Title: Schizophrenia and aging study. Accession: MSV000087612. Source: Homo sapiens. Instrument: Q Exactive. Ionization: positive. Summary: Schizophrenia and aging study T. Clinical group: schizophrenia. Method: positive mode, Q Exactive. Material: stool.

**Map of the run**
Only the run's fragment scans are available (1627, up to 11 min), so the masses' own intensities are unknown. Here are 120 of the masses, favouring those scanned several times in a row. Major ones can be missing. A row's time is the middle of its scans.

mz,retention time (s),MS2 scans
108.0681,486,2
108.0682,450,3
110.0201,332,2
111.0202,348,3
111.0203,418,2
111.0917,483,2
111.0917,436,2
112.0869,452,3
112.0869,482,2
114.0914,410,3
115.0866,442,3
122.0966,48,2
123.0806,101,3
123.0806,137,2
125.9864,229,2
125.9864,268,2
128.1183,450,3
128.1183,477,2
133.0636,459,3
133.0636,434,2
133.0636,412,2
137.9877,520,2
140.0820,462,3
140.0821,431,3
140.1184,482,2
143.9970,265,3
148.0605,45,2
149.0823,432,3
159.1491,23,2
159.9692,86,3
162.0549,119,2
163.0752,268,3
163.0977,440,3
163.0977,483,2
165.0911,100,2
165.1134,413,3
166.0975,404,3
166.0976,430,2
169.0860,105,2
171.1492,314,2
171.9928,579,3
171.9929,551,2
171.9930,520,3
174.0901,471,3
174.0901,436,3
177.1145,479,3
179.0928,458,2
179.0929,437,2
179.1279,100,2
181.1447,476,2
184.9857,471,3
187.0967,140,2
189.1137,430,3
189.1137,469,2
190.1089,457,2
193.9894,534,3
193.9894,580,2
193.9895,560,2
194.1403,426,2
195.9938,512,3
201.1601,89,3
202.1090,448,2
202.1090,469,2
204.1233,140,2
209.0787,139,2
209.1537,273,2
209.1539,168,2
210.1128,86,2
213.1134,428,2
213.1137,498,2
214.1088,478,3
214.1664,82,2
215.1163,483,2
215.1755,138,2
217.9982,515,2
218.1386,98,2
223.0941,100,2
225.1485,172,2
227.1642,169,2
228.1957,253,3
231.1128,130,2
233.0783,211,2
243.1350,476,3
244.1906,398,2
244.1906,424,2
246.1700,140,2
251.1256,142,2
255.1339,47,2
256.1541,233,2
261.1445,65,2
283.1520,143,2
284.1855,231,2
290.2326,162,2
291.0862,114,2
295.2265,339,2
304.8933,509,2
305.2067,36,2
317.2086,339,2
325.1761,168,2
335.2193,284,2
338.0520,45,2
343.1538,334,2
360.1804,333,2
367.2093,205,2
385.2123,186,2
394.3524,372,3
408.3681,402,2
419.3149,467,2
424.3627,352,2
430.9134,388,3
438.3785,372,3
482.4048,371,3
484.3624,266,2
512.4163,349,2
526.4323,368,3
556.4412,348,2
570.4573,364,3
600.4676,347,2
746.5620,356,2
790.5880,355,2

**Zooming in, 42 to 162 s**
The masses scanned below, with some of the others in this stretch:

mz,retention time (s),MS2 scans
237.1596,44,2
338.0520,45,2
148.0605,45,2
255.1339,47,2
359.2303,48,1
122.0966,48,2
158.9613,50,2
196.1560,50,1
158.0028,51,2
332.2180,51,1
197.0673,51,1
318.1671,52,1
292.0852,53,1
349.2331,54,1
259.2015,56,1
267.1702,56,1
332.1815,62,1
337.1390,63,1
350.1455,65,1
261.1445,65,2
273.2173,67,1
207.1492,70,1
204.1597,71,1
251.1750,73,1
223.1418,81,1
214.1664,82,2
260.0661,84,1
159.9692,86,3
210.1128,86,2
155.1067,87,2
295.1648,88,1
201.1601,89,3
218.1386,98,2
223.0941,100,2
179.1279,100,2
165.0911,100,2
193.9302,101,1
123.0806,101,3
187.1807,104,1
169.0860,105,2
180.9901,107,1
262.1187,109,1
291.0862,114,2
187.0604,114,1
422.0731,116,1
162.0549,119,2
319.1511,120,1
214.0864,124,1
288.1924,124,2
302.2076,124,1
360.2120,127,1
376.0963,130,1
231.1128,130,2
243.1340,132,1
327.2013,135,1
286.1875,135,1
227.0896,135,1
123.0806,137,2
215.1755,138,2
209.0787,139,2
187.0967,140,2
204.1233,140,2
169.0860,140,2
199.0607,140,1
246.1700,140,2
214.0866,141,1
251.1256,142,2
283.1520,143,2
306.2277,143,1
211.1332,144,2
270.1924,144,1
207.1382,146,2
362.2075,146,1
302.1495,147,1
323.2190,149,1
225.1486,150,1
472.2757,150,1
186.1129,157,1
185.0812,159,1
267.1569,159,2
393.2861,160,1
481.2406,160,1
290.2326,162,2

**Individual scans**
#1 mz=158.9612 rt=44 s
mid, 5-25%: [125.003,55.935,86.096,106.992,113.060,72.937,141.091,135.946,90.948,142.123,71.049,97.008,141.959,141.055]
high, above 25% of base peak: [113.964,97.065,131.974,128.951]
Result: Reads as inorganic or metal-containing ion.

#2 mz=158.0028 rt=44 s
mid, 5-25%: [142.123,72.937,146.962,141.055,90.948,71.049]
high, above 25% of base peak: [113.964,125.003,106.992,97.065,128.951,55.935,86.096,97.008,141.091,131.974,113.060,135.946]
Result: Probably not a sample metabolite as such: iron adduct ion, FeC5H10O2+.

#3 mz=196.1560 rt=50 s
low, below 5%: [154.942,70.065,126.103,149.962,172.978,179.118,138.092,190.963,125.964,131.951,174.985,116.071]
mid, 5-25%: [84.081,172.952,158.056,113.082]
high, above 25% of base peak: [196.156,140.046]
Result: By mass alone: 138.092 C8H12NO+, 126.103 C6H12N3+, 113.082 C4H9N4+. No formula scored well. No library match.

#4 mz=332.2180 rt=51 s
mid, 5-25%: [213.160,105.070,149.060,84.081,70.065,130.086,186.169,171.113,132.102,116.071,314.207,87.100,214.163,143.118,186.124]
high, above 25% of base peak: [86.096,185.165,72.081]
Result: C15H30N3O5+; most likely C15H29N3O5 as [M+H]+. No structure assigned.
Possible structures for C15H29N3O5 [M+H]+ (probability): 0.09 Leu-Val-Thr, CC(C)CC(N)C(=O)NC(C(=O)NC(C(=O)O)C(C)O)C(C)C; 0.03 Ile-Val-Thr, CCC(C)C(N)C(=O)NC(C(=O)NC(C(=O)O)C(C)O)C(C)C; 0.88 not listed
Peaks: m/z 314.207 C15H28N3O4+ (H2O lost); m/z 213.160 C11H21N2O2+ (C4H9NO3 lost); m/z 186.124 C8H16N3O2+ (C7H14O3 lost); m/z 185.165 C10H21N2O+ (C5H9NO4 lost); m/z 171.113 C8H15N2O2+ (C7H15NO3 lost); m/z 149.060 C9H9O2+; m/z 143.118 C7H15N2O+ (C8H15NO4 lost); m/z 132.102 C6H14NO2+; m/z 130.086 C6H12NO2+; m/z 116.071 C5H10NO2+; m/z 105.070 C8H9+; m/z 86.096 C5H12N+; m/z 84.081 C5H10N+; m/z 72.081 C4H10N+; m/z 70.065 C4H8N+

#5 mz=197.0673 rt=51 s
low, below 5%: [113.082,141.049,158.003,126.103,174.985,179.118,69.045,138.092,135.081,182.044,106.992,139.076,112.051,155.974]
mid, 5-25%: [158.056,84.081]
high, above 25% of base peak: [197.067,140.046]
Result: C7H9N4O3+; most likely C7H8N4O3 as [M+H]+. No structure assigned.
Possible structures for C7H8N4O3 [M+H]+ (probability): 0.19 1,7-dimethyluric acid, Cn1c(=O)[nH]c2[nH]c(=O)n(C)c2c1=O; 0.81 not listed
Peaks: m/z 197.067 C7H9N4O3+ precursor; m/z 158.056 C5H8N3O3+ (C2HN lost); m/z 140.046 C5H6N3O2+ (C2H3NO lost); m/z 113.082 C4H9N4+ (C3O3 lost)

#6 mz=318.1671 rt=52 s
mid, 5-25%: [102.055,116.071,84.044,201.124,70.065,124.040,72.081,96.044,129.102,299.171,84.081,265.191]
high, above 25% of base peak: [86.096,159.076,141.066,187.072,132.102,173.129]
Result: C13H24N3O6+; most likely C13H23N3O6 as [M+H]+. No structure assigned.
Possible structures for C13H23N3O6 [M+H]+ (probability): 0.09 Glu-Gly-Ile, CCC(C)C(NC(=O)CNC(=O)C(N)CCC(=O)O)C(=O)O; 0.04 Glu-Gly-Leu, CC(C)CC(NC(=O)CNC(=O)C(N)CCC(=O)O)C(=O)O; 0.04 Gly-Glu-Ile, CCC(C)C(NC(=O)C(CCC(=O)O)NC(=O)CN)C(=O)O; 0.03 Gly-Glu-Leu, CC(C)CC(NC(=O)C(CCC(=O)O)NC(=O)CN)C(=O)O; 0.80 not listed
Peaks: m/z 201.124 C9H17N2O3+ (C4H7NO3 lost); m/z 187.072 C7H11N2O4+ (C6H13NO2 lost); m/z 173.129 C8H17N2O2+ (C5H7NO4 lost); m/z 159.076 C6H11N2O3+ (C7H13NO3 lost); m/z 141.066 C6H9N2O2+ (C7H15NO4 lost); m/z 132.102 C6H14NO2+ (C7H10N2O4 lost); m/z 129.102 C6H13N2O+ (C7H11NO5 lost); m/z 124.040 C6H6NO2+ (C7H18N2O4 lost); m/z 116.071 C5H10NO2+; m/z 102.055 C4H8NO2+; m/z 96.044 C5H6NO+; m/z 86.096 C5H12N+; m/z 84.081 C5H10N+; m/z 84.044 C4H6NO+; m/z 72.081 C4H10N+; m/z 70.065 C4H8N+

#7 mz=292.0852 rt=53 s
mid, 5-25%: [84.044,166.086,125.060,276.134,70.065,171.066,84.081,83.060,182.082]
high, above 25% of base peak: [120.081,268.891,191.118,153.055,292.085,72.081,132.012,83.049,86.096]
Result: By mass alone: 171.066 C8H11O4+, 153.055 C8H9O3+, 125.060 C7H9O2+, 120.081 C8H10N+, 86.096 C5H12N+, 84.081 C5H10N+, 84.044 C4H6NO+, 83.060 C4H7N2+, 83.049 C5H7O+, 72.081 C4H10N+, 70.065 C4H8N+. Possible markers: 120.081 (phenylalanine immonium), 86.096 (leucine or isoleucine immonium), 84.044 (glutamate or glutamine fragment). No formula scored well. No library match.

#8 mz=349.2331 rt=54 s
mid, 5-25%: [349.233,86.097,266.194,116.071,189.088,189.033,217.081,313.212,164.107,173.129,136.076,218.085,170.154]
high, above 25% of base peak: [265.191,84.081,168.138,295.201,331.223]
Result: C16H33N2O6+; most likely C16H32N2O6 as [M+H]+. No structure assigned.
Peaks: m/z 349.233 C16H33N2O6+ precursor; m/z 331.223 C16H31N2O5+ (H2O lost); m/z 313.212 C16H29N2O4+ (2 H2O lost); m/z 295.201 C16H27N2O3+ (3 H2O lost); m/z 265.191 C15H25N2O2+; m/z 189.088 C7H13N2O4+ (C9H20O2 lost); m/z 173.129 C8H17N2O2+ (C8H16O4 lost); m/z 170.154 C10H20NO+ (C6H13NO5 lost); m/z 168.138 C10H18NO+ (C6H15NO5 lost); m/z 164.107 C10H14NO+; m/z 136.076 C8H10NO+; m/z 116.071 C5H10NO2+; m/z 86.097 C5H12N+; m/z 84.081 C5H10N+

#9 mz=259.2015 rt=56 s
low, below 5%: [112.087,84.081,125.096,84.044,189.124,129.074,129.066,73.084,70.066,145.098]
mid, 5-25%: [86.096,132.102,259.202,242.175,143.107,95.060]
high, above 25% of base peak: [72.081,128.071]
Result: C13H27N2O3+; most likely C13H26N2O3 as [M+H]+. No structure assigned.
Possible structures for C13H26N2O3 [M+H]+ (probability): 0.15 NCCCCNC(=O)CCCCCCCC(=O)O (in silico); 0.85 not listed
Peaks: m/z 259.202 C13H27N2O3+ precursor; m/z 242.175 C13H24NO3+ (NH3 lost); m/z 143.107 C8H15O2+ (C5H12N2O lost); m/z 132.102 C6H14NO2+ (C7H13NO lost); m/z 128.071 C6H10NO2+ (C7H17NO lost); m/z 125.096 C8H13O+ (C5H14N2O2 lost); m/z 95.060 C5H7N2+; m/z 86.096 C5H12N+ (C8H15NO3 lost); m/z 84.081 C5H10N+ (C8H17NO3 lost); m/z 84.044 C4H6NO+ (C9H21NO2 lost); m/z 72.081 C4H10N+ (C9H17NO3 lost)

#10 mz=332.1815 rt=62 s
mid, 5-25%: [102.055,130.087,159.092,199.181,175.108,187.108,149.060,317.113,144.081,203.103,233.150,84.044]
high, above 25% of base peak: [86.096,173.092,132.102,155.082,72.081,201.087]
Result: C14H26N3O6+; most likely C14H25N3O6 as [M+H]+. No structure assigned.
Peaks: m/z 233.150 C10H21N2O4+ (C4H5NO2 lost); m/z 203.103 C8H15N2O4+ (C6H11NO2 lost); m/z 201.087 C8H13N2O4+ (C6H13NO2 lost); m/z 199.181 C11H23N2O+ (C3H3NO5 lost); m/z 187.108 C8H15N2O3+ (C6H11NO3 lost); m/z 175.108 C7H15N2O3+ (C7H11NO3 lost); m/z 173.092 C7H13N2O3+ (C7H13NO3 lost); m/z 159.092 C10H11N2+; m/z 155.082 C7H11N2O2+ (C7H15NO4 lost); m/z 149.060 C9H9O2+; m/z 144.081 C10H10N+; m/z 132.102 C6H14NO2+; m/z 130.087 C6H12NO2+; m/z 102.055 C4H8NO2+; m/z 86.096 C5H12N+; m/z 84.044 C4H6NO+; m/z 72.081 C4H10N+

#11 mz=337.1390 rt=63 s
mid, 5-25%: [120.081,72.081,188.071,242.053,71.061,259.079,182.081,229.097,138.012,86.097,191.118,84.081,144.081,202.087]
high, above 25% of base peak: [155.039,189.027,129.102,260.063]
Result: C16H21N2O6+; most likely C16H20N2O6 as [M+H]+. No structure assigned. This scan alone may not settle the call.
Possible structures for C16H20N2O6 [M+H]+ (probability): 0.08 NC(Cc1cn(C2OCC(O)C(O)C2O)c2ccccc12)C(=O)O; 0.07 NC(Cc1c(C2OCC(O)C(O)C2O)[nH]c2ccccc12)C(=O)O; 0.05 NC(Cc1cn(C2OC(CO)C(O)C2O)c2ccccc12)C(=O)O (in silico); 0.05 O=C(O)C1Cc2c([nH]c3ccccc23)C(C(O)C(O)C(O)CO)N1; 0.75 not listed
Peaks: m/z 242.053 C9H10N2O6+•; m/z 229.097 C13H13N2O2+ (C3H8O4 lost); m/z 202.087 C12H12NO2+ (C4H9NO4 lost); m/z 191.118 C11H15N2O+ (C5H6O5 lost); m/z 189.027 C6H7NO6+•; m/z 188.071 C11H10NO2+ (C5H11NO4 lost); m/z 182.081 C9H12NO3+ (C7H9NO3 lost); m/z 144.081 C10H10N+ (C6H11NO6 lost); m/z 129.102 C6H13N2O+; m/z 120.081 C8H10N+; m/z 86.097 C5H12N+; m/z 84.081 C5H10N+; m/z 72.081 C4H10N+; m/z 71.061 C3H7N2+

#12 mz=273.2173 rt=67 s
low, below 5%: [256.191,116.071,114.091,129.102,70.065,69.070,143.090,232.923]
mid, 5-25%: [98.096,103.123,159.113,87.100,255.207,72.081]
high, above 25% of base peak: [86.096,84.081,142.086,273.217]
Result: C14H29N2O3+; most likely C14H28N2O3 as [M+H]+. No structure assigned.
Peaks: m/z 273.217 C14H29N2O3+ precursor; m/z 255.207 C14H27N2O2+ (H2O lost); m/z 159.113 C7H15N2O2+ (C7H14O lost); m/z 142.086 C7H12NO2+ (C7H17NO lost); m/z 103.123 C5H15N2+ (C9H14O3 lost); m/z 98.096 C6H12N+ (C8H17NO3 lost); m/z 86.096 C5H12N+ (C9H17NO3 lost); m/z 84.081 C5H10N+ (C9H19NO3 lost); m/z 72.081 C4H10N+

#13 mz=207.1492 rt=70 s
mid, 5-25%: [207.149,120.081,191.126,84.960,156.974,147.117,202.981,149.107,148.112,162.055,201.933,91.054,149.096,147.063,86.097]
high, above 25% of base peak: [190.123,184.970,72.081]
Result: C12H19N2O+; most likely C12H18N2O as [M+H]+. No structure assigned. Likely class: Benzene and substituted derivatives.
Possible structures for C12H18N2O [M+H]+ (probability): 0.22 N-(4-aminobutyl)-2-phenylacetamide, NCCCCNC(=O)Cc1ccccc1 (in silico); 0.78 not listed
Peaks: m/z 207.149 C12H19N2O+ precursor; m/z 190.123 C12H16NO+ (NH3 lost); m/z 149.107 C9H13N2+ (C3H6O lost); m/z 149.096 C10H13O+ (C2H6N2 lost); m/z 148.112 C10H14N+ (C2H5NO lost); m/z 147.117 C11H15+ (CH4N2O lost); m/z 120.081 C8H10N+ (C4H9NO lost); m/z 91.054 C7H7+ (C5H12N2O lost); m/z 86.097 C5H12N+ (C7H7NO lost); m/z 72.081 C4H10N+ (C8H9NO lost)

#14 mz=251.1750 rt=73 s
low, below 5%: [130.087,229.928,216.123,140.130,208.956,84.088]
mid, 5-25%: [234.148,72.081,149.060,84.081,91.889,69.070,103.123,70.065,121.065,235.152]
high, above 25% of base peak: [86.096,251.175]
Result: C14H23N2O2+; most likely C14H22N2O2 as [M+H]+. No structure assigned.
Possible structures for C14H22N2O2 [M+H]+ (probability): 0.14 NCCCCCNC(=O)CCc1ccccc1O (in silico); 0.07 NCCCCCNC(=O)CCc1ccc(O)cc1 (in silico); 0.79 not listed
Peaks: m/z 251.175 C14H23N2O2+ precursor; m/z 234.148 C14H20NO2+ (NH3 lost); m/z 149.060 C9H9O2+ (C5H14N2 lost); m/z 130.087 C6H12NO2+ (C8H11N lost); m/z 121.065 C8H9O+ (C6H14N2O lost); m/z 103.123 C5H15N2+ (C9H8O2 lost); m/z 86.096 C5H12N+ (C9H11NO2 lost); m/z 84.081 C5H10N+ (C9H13NO2 lost); m/z 72.081 C4H10N+ (C10H13NO2 lost); m/z 70.065 C4H8N+ (C10H15NO2 lost); m/z 69.070 C5H9+ (C9H14N2O2 lost)

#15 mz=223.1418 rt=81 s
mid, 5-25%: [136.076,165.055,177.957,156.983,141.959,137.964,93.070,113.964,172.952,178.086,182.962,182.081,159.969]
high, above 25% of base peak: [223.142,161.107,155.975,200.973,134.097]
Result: The ion is C10H20N2NaO2+. This ion alone may not settle the call.

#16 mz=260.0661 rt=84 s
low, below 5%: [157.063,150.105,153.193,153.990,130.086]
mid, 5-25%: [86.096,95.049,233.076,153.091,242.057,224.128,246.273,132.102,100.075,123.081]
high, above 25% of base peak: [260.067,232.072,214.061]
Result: Mass differences fit CO to 232.072, CH2O2 to 214.061. Candidate ion formulas, none certain: C12H10N3O4+, score 0.63. Top candidate: [M+H]+ of C12H9N3O4. Under C12H10N3O4+: assigned product ions: 242.057 C12H8N3O3+, 232.072 C11H10N3O3+, 214.061 C11H8N3O2+, 95.049 C6H7O+. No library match.

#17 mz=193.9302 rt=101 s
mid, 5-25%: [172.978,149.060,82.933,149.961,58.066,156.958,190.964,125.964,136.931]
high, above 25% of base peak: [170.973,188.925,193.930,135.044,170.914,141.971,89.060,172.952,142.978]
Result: Reads as inorganic or metal-containing ion.

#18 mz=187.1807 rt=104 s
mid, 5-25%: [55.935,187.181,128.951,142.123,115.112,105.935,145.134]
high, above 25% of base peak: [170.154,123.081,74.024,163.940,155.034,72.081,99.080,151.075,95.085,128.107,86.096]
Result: C10H23N2O+; most likely C10H22N2O as [M+H]+. No structure assigned. Some main peaks are unassigned, so the spectrum may be mixed.

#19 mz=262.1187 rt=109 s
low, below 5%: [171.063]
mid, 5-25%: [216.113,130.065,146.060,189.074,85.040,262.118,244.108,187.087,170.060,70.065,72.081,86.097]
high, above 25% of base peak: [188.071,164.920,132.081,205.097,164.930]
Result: Tentatively Glycyl-tryptophan, NCC(=O)NC(Cc1c[nH]c2ccccc12)C(=O)O or a related isomer (C13H15N3O3, [M+H]+). Likely class: Carboxylic acids and derivatives.
Peaks: m/z 262.118 C13H16N3O3+ precursor; m/z 244.108 C13H14N3O2+ (H2O lost); m/z 216.113 C12H14N3O+ (CH2O2 lost); m/z 205.097 C11H13N2O2+ (C2H3NO lost); m/z 188.071 C11H10NO2+ (C2H6N2O lost); m/z 187.087 C11H11N2O+ (C2H5NO2 lost); m/z 170.060 C11H8NO+ (C2H8N2O2 lost); m/z 146.060 C9H8NO+ (C4H8N2O2 lost); m/z 132.081 C9H10N+ (C4H6N2O3 lost); m/z 130.065 C9H8N+ (C4H8N2O3 lost); m/z 86.097 C5H12N+ (C8H4N2O3 lost); m/z 85.040 C3H5N2O+ (C10H11NO2 lost); m/z 72.081 C4H10N+ (C9H6N2O3 lost); m/z 70.065 C4H8N+ (C9H8N2O3 lost)

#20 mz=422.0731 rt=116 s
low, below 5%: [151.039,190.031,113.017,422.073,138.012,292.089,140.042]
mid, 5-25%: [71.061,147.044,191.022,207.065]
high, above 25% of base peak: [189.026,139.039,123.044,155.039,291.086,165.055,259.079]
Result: By mass alone: 139.039 C7H7O3+, 123.044 C7H7O2+, 71.061 C3H7N2+. No formula scored well. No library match.

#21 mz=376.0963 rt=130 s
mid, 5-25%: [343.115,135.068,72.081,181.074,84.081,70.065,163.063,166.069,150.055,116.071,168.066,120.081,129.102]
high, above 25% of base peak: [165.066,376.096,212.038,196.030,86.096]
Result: Ion formula probably C17H18N3O5S+.
Peaks: m/z 376.096 C17H18N3O5S+ precursor; m/z 212.038 C9H10NO3S+ (C8H8N2O2 lost); m/z 181.074 C9H11NO3+•; m/z 168.066 C8H10NO3+; m/z 165.066 C8H9N2O2+; m/z 150.055 C8H8NO2+; m/z 135.068 C8H9NO+•; m/z 120.081 C8H10N+; m/z 116.071 C5H10NO2+; m/z 86.096 C5H12N+; m/z 84.081 C5H10N+; m/z 72.081 C4H10N+; m/z 70.065 C4H8N+

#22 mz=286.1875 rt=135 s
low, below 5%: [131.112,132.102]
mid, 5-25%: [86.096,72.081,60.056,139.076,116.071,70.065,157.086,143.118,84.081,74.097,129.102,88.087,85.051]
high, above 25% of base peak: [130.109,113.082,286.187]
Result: By mass alone: 143.118 C7H15N2O+, 129.102 C6H13N2O+, 113.082 C4H9N4+, 88.087 C3H10N3+, 86.096 C5H12N+, 84.081 C5H10N+, 74.097 C4H12N+, 72.081 C4H10N+, 70.065 C4H8N+. Possible markers: 86.096 (leucine or isoleucine immonium). Candidate ion formulas, none certain: C12H24N5O3+, score 0.36. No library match.

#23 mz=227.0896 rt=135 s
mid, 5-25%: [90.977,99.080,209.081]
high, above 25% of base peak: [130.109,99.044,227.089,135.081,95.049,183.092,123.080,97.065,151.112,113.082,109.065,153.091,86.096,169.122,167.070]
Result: By mass alone: 153.091 C9H13O2+, 151.112 C10H15O+, 123.080 C8H11O+, 113.082 C4H9N4+, 109.065 C7H9O+, 99.080 C6H11O+, 99.044 C5H7O2+, 97.065 C6H9O+, 95.049 C6H7O+. No formula scored well. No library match.

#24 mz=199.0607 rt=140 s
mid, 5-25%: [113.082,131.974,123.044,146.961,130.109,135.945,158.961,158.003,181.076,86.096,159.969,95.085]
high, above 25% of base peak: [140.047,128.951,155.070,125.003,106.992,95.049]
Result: Mass differences fit CO2 to 155.070. By mass alone: 155.070 C8H11O3+, 123.044 C7H7O2+, 95.085 C7H11+, 95.049 C6H7O+. No formula scored well. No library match.

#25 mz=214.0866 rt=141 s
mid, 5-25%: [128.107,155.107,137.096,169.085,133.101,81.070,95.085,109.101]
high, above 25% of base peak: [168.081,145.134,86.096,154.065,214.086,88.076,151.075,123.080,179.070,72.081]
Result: Ion formula probably C13H12NO2+. This scan alone may not settle the call.

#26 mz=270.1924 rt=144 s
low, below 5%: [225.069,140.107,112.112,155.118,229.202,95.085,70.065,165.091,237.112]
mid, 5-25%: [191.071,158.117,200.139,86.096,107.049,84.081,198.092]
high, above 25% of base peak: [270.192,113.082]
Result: By mass alone: 155.118 C8H15N2O+, 113.082 C4H9N4+, 112.112 C7H14N+, 95.085 C7H11+, 86.096 C5H12N+, 84.081 C5H10N+, 70.065 C4H8N+. Possible markers: 86.096 (leucine or isoleucine immonium), 84.081 (lysine or pipecolate immonium). No formula scored well. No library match.

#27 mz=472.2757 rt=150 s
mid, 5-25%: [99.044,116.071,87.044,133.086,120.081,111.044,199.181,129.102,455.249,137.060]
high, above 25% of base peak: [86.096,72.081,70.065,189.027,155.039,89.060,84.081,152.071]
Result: The ion is C20H42NO11+. This scan alone may not settle the call.
Peaks: m/z 455.249 C20H39O11+ (NH3 lost); m/z 189.027 C6H7NO6+•; m/z 152.071 C8H10NO2+; m/z 137.060 C8H9O2+; m/z 133.086 C6H13O3+; m/z 111.044 C6H7O2+; m/z 99.044 C5H7O2+; m/z 89.060 C4H9O2+; m/z 87.044 C4H7O2+

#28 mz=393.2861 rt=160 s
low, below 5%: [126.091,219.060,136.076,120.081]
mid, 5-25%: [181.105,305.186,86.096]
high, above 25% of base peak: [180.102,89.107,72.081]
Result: Ion formula probably C21H37N4O3+. The call may need more than this one scan.
Possible structures for C21H33N3O3 [M+NH4]+ (probability): 0.39 CC(C)(C)C(=O)Nc1cc(NC(=O)C(C)(C)C)cc(NC(=O)C(C)(C)C)c1; 0.61 not listed
Peaks: m/z 305.186 C17H25N2O3+ (C4H12N2 lost); m/z 180.102 C10H14NO2+; m/z 89.107 C4H13N2+; m/z 86.096 C5H12N+; m/z 72.081 C4H10N+

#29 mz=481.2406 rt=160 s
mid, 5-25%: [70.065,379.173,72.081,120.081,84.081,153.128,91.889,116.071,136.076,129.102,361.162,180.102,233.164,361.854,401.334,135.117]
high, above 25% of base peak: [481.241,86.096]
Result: By mass alone: 153.128 C10H17O+, 136.076 C8H10NO+, 135.117 C10H15+, 129.102 C6H13N2O+, 120.081 C8H10N+, 116.071 C5H10NO2+, 86.096 C5H12N+, 84.081 C5H10N+, 72.081 C4H10N+, 70.065 C4H8N+. Possible markers: 136.076 (tyrosine immonium), 120.081 (phenylalanine immonium), 86.096 (leucine or isoleucine immonium). Candidate ion formulas, none certain: C21H33N6O7+, score 0.12. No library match.

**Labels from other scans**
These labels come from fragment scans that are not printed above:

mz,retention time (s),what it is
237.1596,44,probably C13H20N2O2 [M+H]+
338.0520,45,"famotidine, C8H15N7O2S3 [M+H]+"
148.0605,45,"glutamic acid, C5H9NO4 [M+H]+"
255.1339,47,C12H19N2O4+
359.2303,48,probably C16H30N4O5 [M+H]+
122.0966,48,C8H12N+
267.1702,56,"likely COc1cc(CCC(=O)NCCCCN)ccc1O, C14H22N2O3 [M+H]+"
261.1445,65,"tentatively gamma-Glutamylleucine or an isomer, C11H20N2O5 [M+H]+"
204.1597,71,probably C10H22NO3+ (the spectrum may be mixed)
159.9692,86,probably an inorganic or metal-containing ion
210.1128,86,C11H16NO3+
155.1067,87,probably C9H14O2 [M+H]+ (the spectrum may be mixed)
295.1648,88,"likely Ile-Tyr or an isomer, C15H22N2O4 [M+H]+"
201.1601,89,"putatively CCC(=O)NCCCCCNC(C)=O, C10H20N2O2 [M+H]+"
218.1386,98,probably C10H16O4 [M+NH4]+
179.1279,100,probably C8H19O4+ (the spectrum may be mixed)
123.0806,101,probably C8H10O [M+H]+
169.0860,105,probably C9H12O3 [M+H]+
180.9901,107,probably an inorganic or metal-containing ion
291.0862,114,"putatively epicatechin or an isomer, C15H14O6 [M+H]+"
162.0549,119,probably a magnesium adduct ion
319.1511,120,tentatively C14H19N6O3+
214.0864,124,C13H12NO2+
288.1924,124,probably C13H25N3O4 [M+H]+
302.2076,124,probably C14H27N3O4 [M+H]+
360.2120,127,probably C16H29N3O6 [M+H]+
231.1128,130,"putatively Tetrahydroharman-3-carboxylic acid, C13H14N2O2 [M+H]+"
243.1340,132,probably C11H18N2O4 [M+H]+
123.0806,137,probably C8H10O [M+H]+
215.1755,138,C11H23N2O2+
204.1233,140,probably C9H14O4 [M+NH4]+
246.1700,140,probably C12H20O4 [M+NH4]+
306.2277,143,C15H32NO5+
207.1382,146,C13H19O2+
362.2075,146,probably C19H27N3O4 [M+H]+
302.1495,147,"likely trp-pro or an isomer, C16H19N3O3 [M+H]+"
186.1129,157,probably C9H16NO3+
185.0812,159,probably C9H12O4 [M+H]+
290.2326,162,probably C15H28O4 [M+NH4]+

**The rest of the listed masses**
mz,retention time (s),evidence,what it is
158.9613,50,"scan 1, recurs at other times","probably an inorganic or metal-containing ion (perhaps background, or a peak's tail)"
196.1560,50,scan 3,unassigned
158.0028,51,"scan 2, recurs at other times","probably an iron adduct ion (perhaps background, or a peak's tail)"
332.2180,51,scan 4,probably C15H29N3O5 [M+H]+
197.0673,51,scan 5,probably C7H8N4O3 [M+H]+
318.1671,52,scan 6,probably C13H23N3O6 [M+H]+
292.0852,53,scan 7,unassigned
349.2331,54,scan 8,probably C16H32N2O6 [M+H]+
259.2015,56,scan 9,probably C13H26N2O3 [M+H]+
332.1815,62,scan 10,probably C14H25N3O6 [M+H]+
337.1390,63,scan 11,probably C16H20N2O6 [M+H]+
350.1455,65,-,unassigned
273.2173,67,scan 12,probably C14H28N2O3 [M+H]+
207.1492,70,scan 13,probably C12H18N2O [M+H]+
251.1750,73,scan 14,probably C14H22N2O2 [M+H]+
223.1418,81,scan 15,probably C10H20N2NaO2+
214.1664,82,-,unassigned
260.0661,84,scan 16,unassigned
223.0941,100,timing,probably [M+Na]+ of the molecule that gives 218.1386 (C10H16O4)
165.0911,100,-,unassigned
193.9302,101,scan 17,probably an inorganic or metal-containing ion
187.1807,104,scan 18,probably C10H22N2O [M+H]+ (the spectrum may be mixed)
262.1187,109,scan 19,"tentatively Glycyl-tryptophan or an isomer, C13H15N3O3 [M+H]+"
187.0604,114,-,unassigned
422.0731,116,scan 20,unassigned
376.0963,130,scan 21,tentatively C17H18N3O5S+
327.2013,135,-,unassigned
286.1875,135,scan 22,unassigned
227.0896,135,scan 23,unassigned
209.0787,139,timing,probably [M+Na]+ of the molecule that gives 204.1233 (C9H14O4)
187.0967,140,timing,probably [M+H]+ of the molecule that gives 204.1233 (C9H14O4)
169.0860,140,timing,probably [M+H-H2O]+ of the molecule that gives 204.1233 (C9H14O4)
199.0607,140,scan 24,unassigned
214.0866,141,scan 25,tentatively C13H12NO2+
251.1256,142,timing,probably [M+Na]+ of the molecule that gives 246.1700 (C12H20O4)
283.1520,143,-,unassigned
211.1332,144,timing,probably [M+H-H2O]+ of the molecule that gives 246.1700 (C12H20O4)
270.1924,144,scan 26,unassigned
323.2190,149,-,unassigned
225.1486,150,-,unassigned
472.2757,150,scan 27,"probably C20H42NO11+, in a PEG-type series, so probably a contaminant"
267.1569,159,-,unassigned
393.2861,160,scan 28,tentatively C21H37N4O3+
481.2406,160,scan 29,unassigned

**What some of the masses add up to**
- At 98 s, 2 masses probably come from one molecule, C10H16O4: 218.1386 [M+NH4]+ and 223.0941 [M+Na]+.
- At 140 s, 4 masses probably come from one molecule, C9H14O4: 204.1233 [M+NH4]+, 187.0967 [M+H]+, 209.0787 [M+Na]+ and 169.0860 [M+H-H2O]+.
- At 140 s, 3 masses probably come from one molecule, C12H20O4: 246.1700 [M+NH4]+, 251.1256 [M+Na]+ and 211.1332 [M+H-H2O]+.